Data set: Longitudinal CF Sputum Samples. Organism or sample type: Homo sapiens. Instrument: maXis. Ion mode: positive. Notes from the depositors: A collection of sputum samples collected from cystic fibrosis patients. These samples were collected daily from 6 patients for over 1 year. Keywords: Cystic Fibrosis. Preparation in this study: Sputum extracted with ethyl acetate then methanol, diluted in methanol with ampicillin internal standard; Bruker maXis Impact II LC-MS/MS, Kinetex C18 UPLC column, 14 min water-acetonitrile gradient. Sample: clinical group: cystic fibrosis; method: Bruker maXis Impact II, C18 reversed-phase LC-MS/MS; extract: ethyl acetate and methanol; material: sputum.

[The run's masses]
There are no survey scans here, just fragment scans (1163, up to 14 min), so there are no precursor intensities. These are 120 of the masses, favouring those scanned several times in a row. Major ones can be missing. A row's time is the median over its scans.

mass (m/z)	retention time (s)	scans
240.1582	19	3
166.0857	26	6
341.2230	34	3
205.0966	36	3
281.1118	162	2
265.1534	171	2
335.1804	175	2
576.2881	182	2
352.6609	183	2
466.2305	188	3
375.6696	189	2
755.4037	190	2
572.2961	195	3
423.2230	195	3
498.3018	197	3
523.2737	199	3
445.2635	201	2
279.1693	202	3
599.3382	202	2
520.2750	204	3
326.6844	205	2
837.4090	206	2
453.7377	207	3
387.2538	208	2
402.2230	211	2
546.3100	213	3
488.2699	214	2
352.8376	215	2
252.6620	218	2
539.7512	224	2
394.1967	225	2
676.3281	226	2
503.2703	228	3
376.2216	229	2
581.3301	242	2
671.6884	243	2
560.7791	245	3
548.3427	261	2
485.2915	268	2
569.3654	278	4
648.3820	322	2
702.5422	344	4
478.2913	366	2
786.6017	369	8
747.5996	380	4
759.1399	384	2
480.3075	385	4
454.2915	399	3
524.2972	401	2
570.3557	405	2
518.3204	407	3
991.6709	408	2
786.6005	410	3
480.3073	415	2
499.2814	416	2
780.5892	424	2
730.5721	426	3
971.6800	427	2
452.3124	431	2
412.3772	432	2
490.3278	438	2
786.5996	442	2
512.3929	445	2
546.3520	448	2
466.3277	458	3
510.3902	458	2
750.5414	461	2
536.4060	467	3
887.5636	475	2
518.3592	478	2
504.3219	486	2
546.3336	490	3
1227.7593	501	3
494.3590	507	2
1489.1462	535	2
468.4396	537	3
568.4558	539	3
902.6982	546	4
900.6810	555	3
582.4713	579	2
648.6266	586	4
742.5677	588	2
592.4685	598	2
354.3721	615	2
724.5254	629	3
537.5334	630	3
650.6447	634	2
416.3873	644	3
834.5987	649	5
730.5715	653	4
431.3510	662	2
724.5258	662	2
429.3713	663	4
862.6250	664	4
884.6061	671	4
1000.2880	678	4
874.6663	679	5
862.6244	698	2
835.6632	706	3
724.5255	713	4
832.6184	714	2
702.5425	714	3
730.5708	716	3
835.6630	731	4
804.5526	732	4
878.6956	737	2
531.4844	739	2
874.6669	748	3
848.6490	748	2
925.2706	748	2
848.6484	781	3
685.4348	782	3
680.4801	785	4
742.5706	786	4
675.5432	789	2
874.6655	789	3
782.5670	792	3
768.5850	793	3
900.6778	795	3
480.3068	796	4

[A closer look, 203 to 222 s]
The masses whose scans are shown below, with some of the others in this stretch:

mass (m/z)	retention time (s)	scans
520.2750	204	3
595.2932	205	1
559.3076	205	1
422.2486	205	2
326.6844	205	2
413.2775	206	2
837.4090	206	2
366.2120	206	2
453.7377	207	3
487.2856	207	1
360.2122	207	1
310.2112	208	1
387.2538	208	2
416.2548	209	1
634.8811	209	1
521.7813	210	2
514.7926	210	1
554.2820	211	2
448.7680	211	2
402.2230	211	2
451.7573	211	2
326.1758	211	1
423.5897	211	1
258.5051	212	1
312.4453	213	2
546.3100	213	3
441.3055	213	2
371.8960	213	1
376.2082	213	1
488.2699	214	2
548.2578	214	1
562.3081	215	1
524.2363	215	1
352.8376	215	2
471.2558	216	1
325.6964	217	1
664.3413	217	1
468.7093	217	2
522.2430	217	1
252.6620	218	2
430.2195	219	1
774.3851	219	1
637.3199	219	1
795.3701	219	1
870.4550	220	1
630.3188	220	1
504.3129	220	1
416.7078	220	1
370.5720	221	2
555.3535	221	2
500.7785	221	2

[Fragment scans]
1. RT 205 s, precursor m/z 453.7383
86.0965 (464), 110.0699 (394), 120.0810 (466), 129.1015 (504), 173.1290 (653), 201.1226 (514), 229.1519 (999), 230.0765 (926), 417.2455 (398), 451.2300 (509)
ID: Fragments with one fitting formula: 129.1015 C6H13N2O+, 86.0965 C5H12N+.

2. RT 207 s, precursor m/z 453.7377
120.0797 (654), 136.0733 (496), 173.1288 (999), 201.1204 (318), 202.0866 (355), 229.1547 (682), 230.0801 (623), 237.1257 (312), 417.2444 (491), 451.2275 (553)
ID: No confident match or formula.

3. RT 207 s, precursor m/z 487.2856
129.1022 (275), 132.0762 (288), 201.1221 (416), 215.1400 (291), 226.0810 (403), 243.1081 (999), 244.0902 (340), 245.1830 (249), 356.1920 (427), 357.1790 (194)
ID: Ranked ion formulas (unconfirmed): C21H39N6O7+, score 0.14. Fragments with one fitting formula: 129.1022 C6H13N2O+.

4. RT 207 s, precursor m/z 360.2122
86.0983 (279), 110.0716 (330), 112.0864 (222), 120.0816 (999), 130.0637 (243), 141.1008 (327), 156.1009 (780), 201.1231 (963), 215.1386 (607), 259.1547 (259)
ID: Best ion formula, uncertain: C16H30N3O6+. This scan alone may not settle the call.
Ranked candidates for C16H29N3O6 [M+H]+: Asp-Ile-Ile, CCC(C)C(NC(=O)C(NC(=O)C(N)CC(=O)O)C(C)CC)C(=O)O, p=0.13 | Asp-Ile-Leu, CCC(C)C(NC(=O)C(N)CC(=O)O)C(=O)NC(CC(C)C)C(=O)O, p=0.09 | Asp-Leu-Leu, CC(C)CC(NC(=O)C(CC(C)C)NC(=O)C(N)CC(=O)O)C(=O)O, p=0.06 | Asp-Leu-Ile, CCC(C)C(NC(=O)C(CC(C)C)NC(=O)C(N)CC(=O)O)C(=O)O, p=0.06 | Leu-Asp-Leu, CC(C)CC(N)C(=O)NC(CC(=O)O)C(=O)NC(CC(C)C)C(=O)O, p=0.04 | something else, p=0.62
Annotated peaks: 215.1386 = C10H19N2O3+ | 201.1231 = C9H17N2O3+ | 156.1009 = C8H14NO2+ | 141.1008 = C7H13N2O+ | 130.0637 = C9H8N+ | 112.0864 = C5H10N3+ | 110.0716 = C5H8N3+

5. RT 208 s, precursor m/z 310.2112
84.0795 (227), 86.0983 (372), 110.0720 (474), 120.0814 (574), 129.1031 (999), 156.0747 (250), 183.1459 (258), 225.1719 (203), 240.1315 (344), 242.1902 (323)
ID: Best ion formula, uncertain: C16H28N3O3+. This spectrum alone may not be enough to confirm it.

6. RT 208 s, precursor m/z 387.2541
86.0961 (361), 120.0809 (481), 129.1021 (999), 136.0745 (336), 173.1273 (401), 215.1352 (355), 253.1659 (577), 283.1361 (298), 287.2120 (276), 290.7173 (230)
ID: Fragments with one fitting formula: 129.1021 C6H13N2O+, 86.0961 C5H12N+.

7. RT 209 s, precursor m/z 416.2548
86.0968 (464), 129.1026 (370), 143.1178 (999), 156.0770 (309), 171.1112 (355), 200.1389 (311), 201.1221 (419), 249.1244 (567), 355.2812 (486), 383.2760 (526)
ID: Fragments with one fitting formula: 143.1178 C7H15N2O+.

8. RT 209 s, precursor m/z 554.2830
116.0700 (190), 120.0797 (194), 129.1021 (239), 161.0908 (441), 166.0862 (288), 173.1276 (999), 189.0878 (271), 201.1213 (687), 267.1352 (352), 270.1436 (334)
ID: Ion C25H40N5O9+, likely [M+H]+ of C25H39N5O9; structure open.
Ranked candidates for C25H39N5O9 [M+H]+: CC(C)CC(NC(=O)C(N)CO)C(=O)NC(CO)C(=O)NC(C(=O)NC(Cc1ccccc1)C(=O)O)C(C)O (in silico), p=0.07 | CCC(C)C(NC(=O)C(N)CO)C(=O)NC(CO)C(=O)NC(C(=O)NC(Cc1ccccc1)C(=O)O)C(C)O (in silico), p=0.04 | something else, p=0.89
Annotated peaks: 270.1436 = C12H20N3O4+ | 267.1352 = C16H17N3O+• | 173.1276 = C8H17N2O2+ | 166.0862 = C9H12NO2+ | 161.0908 = C6H13N2O3+ | 129.1021 = C6H13N2O+ | 120.0797 = C8H10N+ | 116.0700 = C5H10NO2+

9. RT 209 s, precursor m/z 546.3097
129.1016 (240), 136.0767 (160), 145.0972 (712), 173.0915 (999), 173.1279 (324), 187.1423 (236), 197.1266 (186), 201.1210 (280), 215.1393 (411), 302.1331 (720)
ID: Best ion formula, uncertain: C24H44N5O9+.
Annotated peaks: 302.1331 = C12H20N3O6+ | 197.1266 = C8H15N5O+• | 173.1279 = C8H17N2O2+ | 173.0915 = C7H13N2O3+ | 145.0972 = C6H13N2O2+ | 129.1016 = C6H13N2O+

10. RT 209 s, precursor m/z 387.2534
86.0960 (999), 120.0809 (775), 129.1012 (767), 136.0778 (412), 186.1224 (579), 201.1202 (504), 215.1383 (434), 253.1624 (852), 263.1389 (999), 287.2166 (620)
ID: Fragments with one fitting formula: 129.1012 C6H13N2O+, 86.0960 C5H12N+.

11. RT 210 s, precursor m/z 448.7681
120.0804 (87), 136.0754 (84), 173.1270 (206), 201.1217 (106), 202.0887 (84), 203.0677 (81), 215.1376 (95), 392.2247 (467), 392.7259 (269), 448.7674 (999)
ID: Fragments with one fitting formula: 136.0754 C8H10NO+, 120.0804 C8H10N+.

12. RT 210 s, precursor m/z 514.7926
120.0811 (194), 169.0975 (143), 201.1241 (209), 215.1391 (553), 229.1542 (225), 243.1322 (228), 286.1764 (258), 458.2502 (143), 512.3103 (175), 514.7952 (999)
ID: Not annotated.

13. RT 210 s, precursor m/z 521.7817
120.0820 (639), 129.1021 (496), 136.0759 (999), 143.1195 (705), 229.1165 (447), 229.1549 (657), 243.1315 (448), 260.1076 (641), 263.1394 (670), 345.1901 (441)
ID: Fragments with one fitting formula: 129.1021 C6H13N2O+.

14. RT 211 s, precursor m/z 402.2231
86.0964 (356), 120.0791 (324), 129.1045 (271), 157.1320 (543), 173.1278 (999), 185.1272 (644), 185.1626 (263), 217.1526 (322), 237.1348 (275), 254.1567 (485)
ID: Best ion formula, uncertain: C18H32N3O7+. This scan alone may not settle the call.
Annotated peaks: 237.1348 = C13H19NO3+• | 185.1272 = C9H17N2O2+ | 173.1278 = C8H17N2O2+ | 157.1320 = C8H17N2O+ | 86.0964 = C5H12N+

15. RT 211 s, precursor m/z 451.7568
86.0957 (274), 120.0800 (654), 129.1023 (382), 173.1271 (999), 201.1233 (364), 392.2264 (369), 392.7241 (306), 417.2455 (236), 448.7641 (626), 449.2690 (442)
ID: Fragments with one fitting formula: 129.1023 C6H13N2O+, 120.0800 C8H10N+, 86.0957 C5H12N+.

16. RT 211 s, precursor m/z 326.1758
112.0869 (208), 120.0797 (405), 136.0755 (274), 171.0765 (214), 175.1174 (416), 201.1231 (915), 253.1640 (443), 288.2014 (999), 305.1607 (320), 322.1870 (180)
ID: Fragments with one fitting formula: 136.0755 C8H10NO+, 112.0869 C5H10N3+.

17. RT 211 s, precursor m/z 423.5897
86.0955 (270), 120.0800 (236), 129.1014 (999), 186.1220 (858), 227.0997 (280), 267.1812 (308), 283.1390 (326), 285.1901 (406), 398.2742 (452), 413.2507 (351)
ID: Fragments with one fitting formula: 129.1014 C6H13N2O+, 120.0800 C8H10N+, 86.0955 C5H12N+.

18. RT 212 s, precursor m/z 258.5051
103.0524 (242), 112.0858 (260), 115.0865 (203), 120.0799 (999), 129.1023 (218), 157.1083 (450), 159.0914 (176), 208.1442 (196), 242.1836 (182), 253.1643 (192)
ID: Unknown.

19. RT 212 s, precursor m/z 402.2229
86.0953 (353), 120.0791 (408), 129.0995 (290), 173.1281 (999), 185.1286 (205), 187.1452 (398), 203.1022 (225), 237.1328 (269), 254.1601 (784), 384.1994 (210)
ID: Best ion formula, uncertain: C18H32N3O7+. This scan alone may not settle the call.

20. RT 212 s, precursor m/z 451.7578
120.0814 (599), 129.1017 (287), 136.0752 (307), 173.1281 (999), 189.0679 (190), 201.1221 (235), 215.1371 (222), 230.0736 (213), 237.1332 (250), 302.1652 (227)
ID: Fragments with one fitting formula: 173.1281 C8H17N2O2+, 136.0752 C8H10NO+, 129.1017 C6H13N2O+.

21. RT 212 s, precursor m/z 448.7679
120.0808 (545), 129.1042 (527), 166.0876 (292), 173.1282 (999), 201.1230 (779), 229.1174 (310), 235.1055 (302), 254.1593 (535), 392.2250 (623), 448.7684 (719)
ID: Fragments with one fitting formula: 173.1282 C8H17N2O2+, 120.0808 C8H10N+.

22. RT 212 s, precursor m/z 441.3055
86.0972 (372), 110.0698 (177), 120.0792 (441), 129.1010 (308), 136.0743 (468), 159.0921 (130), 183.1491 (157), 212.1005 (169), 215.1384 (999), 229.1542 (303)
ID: Best ion formula, uncertain: C22H41N4O5+.
Annotated peaks: 229.1542 = C11H21N2O3+ | 215.1384 = C10H19N2O3+ | 183.1491 = C10H19N2O+ | 136.0743 = C8H10NO+ | 129.1010 = C6H13N2O+

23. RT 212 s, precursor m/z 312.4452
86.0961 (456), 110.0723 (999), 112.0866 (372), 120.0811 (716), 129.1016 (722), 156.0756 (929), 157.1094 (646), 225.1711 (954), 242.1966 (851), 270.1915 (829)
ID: Fragments with one fitting formula: 112.0866 C5H10N3+, 86.0961 C5H12N+.

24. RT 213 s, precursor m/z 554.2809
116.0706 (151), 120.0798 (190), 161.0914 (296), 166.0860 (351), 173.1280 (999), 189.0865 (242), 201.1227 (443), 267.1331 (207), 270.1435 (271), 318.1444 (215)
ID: Ion C25H40N5O9+, likely [M+H]+ of C25H39N5O9; structure open.
Annotated peaks: 318.1444 = C16H20N3O4+ | 270.1435 = C12H20N3O4+ | 267.1331 = C13H19N2O4+ | 201.1227 = C9H17N2O3+ | 189.0865 = C7H13N2O4+ | 173.1280 = C8H17N2O2+ | 166.0860 = C9H12NO2+ | 161.0914 = C6H13N2O3+ | 120.0798 = C8H10N+ | 116.0706 = C5H10NO2+

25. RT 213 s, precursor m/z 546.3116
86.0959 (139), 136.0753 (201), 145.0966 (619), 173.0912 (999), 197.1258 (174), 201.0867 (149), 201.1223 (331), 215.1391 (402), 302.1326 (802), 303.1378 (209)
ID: Best ion formula, uncertain: C24H44N5O9+.
Annotated peaks: 302.1326 = C12H20N3O6+ | 215.1391 = C10H19N2O3+ | 201.1223 = C9H17N2O3+ | 201.0867 = C8H13N2O4+ | 197.1258 = C8H15N5O+• | 173.0912 = C7H13N2O3+ | 145.0966 = C6H13N2O2+ | 136.0753 = C8H10NO+ | 86.0959 = C5H12N+

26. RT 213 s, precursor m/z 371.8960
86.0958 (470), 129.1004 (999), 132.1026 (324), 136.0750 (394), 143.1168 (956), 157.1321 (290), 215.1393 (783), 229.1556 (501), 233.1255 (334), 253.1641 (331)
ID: Fragments with one fitting formula: 136.0750 C8H10NO+, 86.0958 C5H12N+.

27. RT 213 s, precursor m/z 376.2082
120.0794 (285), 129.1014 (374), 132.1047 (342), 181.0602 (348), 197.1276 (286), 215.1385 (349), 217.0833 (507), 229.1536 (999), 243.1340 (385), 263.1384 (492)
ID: Fragments with one fitting formula: 129.1014 C6H13N2O+.

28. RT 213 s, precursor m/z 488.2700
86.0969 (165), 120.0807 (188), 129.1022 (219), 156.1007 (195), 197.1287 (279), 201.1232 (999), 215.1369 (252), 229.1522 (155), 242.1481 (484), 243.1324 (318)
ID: Ion C21H38N5O8+, likely [M+H]+ of C21H37N5O8; structure open.
Annotated peaks: 243.1324 = C11H19N2O4+ | 242.1481 = C11H20N3O3+ | 201.1232 = C9H17N2O3+ | 197.1287 = C10H17N2O2+ | 156.1007 = C8H14NO2+ | 129.1022 = C6H13N2O+ | 120.0807 = C8H10N+ | 86.0969 = C5H12N+

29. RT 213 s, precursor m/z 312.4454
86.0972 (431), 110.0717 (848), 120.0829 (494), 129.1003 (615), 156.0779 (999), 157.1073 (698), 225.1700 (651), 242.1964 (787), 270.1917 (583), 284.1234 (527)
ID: Unassigned.

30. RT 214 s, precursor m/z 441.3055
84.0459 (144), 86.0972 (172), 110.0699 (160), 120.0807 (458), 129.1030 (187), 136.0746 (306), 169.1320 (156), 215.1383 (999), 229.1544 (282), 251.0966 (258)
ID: Best ion formula, uncertain: C22H41N4O5+.
Annotated peaks: 229.1544 = C11H21N2O3+ | 215.1383 = C10H19N2O3+ | 169.1320 = C9H17N2O+ | 136.0746 = C8H10NO+ | 120.0807 = C8H10N+ | 110.0699 = C5H8N3+

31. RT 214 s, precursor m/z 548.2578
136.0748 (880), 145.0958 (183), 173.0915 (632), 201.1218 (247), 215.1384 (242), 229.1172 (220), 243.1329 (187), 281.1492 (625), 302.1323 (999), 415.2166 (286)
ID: Fragments with one fitting formula: 173.0915 C7H13N2O3+, 136.0748 C8H10NO+.

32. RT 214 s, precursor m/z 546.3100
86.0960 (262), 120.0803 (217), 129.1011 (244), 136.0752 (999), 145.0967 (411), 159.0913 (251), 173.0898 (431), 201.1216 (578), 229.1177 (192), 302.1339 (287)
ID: Fragments with one fitting formula: 159.0913 C10H11N2+, 145.0967 C6H13N2O2+, 136.0752 C8H10NO+, 120.0803 C8H10N+, 86.0960 C5H12N+.

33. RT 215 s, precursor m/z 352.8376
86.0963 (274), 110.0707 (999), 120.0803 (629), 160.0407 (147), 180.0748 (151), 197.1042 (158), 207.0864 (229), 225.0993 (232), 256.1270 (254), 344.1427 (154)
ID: Fragments with one fitting formula: 120.0803 C8H10N+, 110.0707 C5H8N3+, 86.0963 C5H12N+.

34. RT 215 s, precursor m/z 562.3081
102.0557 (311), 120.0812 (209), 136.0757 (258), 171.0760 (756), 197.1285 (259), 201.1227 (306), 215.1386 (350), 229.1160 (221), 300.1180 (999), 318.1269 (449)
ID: Best ion formula, uncertain: C24H44N5O10+.
Annotated peaks: 300.1180 = C12H18N3O6+ | 229.1160 = C8H15N5O3+• | 215.1386 = C10H19N2O3+ | 201.1227 = C9H17N2O3+ | 197.1285 = C10H17N2O2+ | 171.0760 = C7H11N2O3+ | 136.0757 = C8H10NO+ | 120.0812 = C8H10N+

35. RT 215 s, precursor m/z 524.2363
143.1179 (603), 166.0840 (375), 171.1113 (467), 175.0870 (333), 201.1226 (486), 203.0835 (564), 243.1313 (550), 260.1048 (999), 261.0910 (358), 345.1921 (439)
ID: Not annotated.

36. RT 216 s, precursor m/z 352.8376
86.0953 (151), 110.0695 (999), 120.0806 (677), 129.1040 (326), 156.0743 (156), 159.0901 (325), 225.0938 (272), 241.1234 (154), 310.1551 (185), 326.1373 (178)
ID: Fragments with one fitting formula: 120.0806 C8H10N+.

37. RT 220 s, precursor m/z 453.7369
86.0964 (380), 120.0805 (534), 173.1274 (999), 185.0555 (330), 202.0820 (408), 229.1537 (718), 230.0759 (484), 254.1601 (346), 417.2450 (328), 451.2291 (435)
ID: Fragments with one fitting formula: 173.1274 C8H17N2O2+, 120.0805 C8H10N+, 86.0964 C5H12N+.

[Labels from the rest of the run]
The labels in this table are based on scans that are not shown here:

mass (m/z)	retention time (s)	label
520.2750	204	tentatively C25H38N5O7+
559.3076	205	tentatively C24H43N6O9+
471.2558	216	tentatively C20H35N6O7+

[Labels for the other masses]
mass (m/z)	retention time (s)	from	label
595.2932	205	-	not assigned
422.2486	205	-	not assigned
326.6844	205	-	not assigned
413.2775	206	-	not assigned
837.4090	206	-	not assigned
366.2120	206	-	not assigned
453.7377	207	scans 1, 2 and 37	not assigned
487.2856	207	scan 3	not assigned
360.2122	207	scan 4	tentatively C16H30N3O6+
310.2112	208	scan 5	tentatively C16H28N3O3+
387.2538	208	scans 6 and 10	not assigned
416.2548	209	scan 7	not assigned
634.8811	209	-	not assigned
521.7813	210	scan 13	not assigned
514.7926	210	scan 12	not assigned
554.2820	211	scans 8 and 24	probably C25H39N5O9 [M+H]+
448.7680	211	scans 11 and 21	not assigned
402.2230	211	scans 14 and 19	tentatively C18H32N3O7+
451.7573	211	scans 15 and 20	not assigned
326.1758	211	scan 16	not assigned
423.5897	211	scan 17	not assigned
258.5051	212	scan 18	not assigned
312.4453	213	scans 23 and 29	not assigned
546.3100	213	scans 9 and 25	tentatively C24H44N5O9+
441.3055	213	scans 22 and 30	tentatively C22H41N4O5+
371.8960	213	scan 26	not assigned
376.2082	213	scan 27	not assigned
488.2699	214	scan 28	probably C21H37N5O8 [M+H]+
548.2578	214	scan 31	not assigned
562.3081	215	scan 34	tentatively C24H44N5O10+
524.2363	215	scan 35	not assigned
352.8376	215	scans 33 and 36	not assigned
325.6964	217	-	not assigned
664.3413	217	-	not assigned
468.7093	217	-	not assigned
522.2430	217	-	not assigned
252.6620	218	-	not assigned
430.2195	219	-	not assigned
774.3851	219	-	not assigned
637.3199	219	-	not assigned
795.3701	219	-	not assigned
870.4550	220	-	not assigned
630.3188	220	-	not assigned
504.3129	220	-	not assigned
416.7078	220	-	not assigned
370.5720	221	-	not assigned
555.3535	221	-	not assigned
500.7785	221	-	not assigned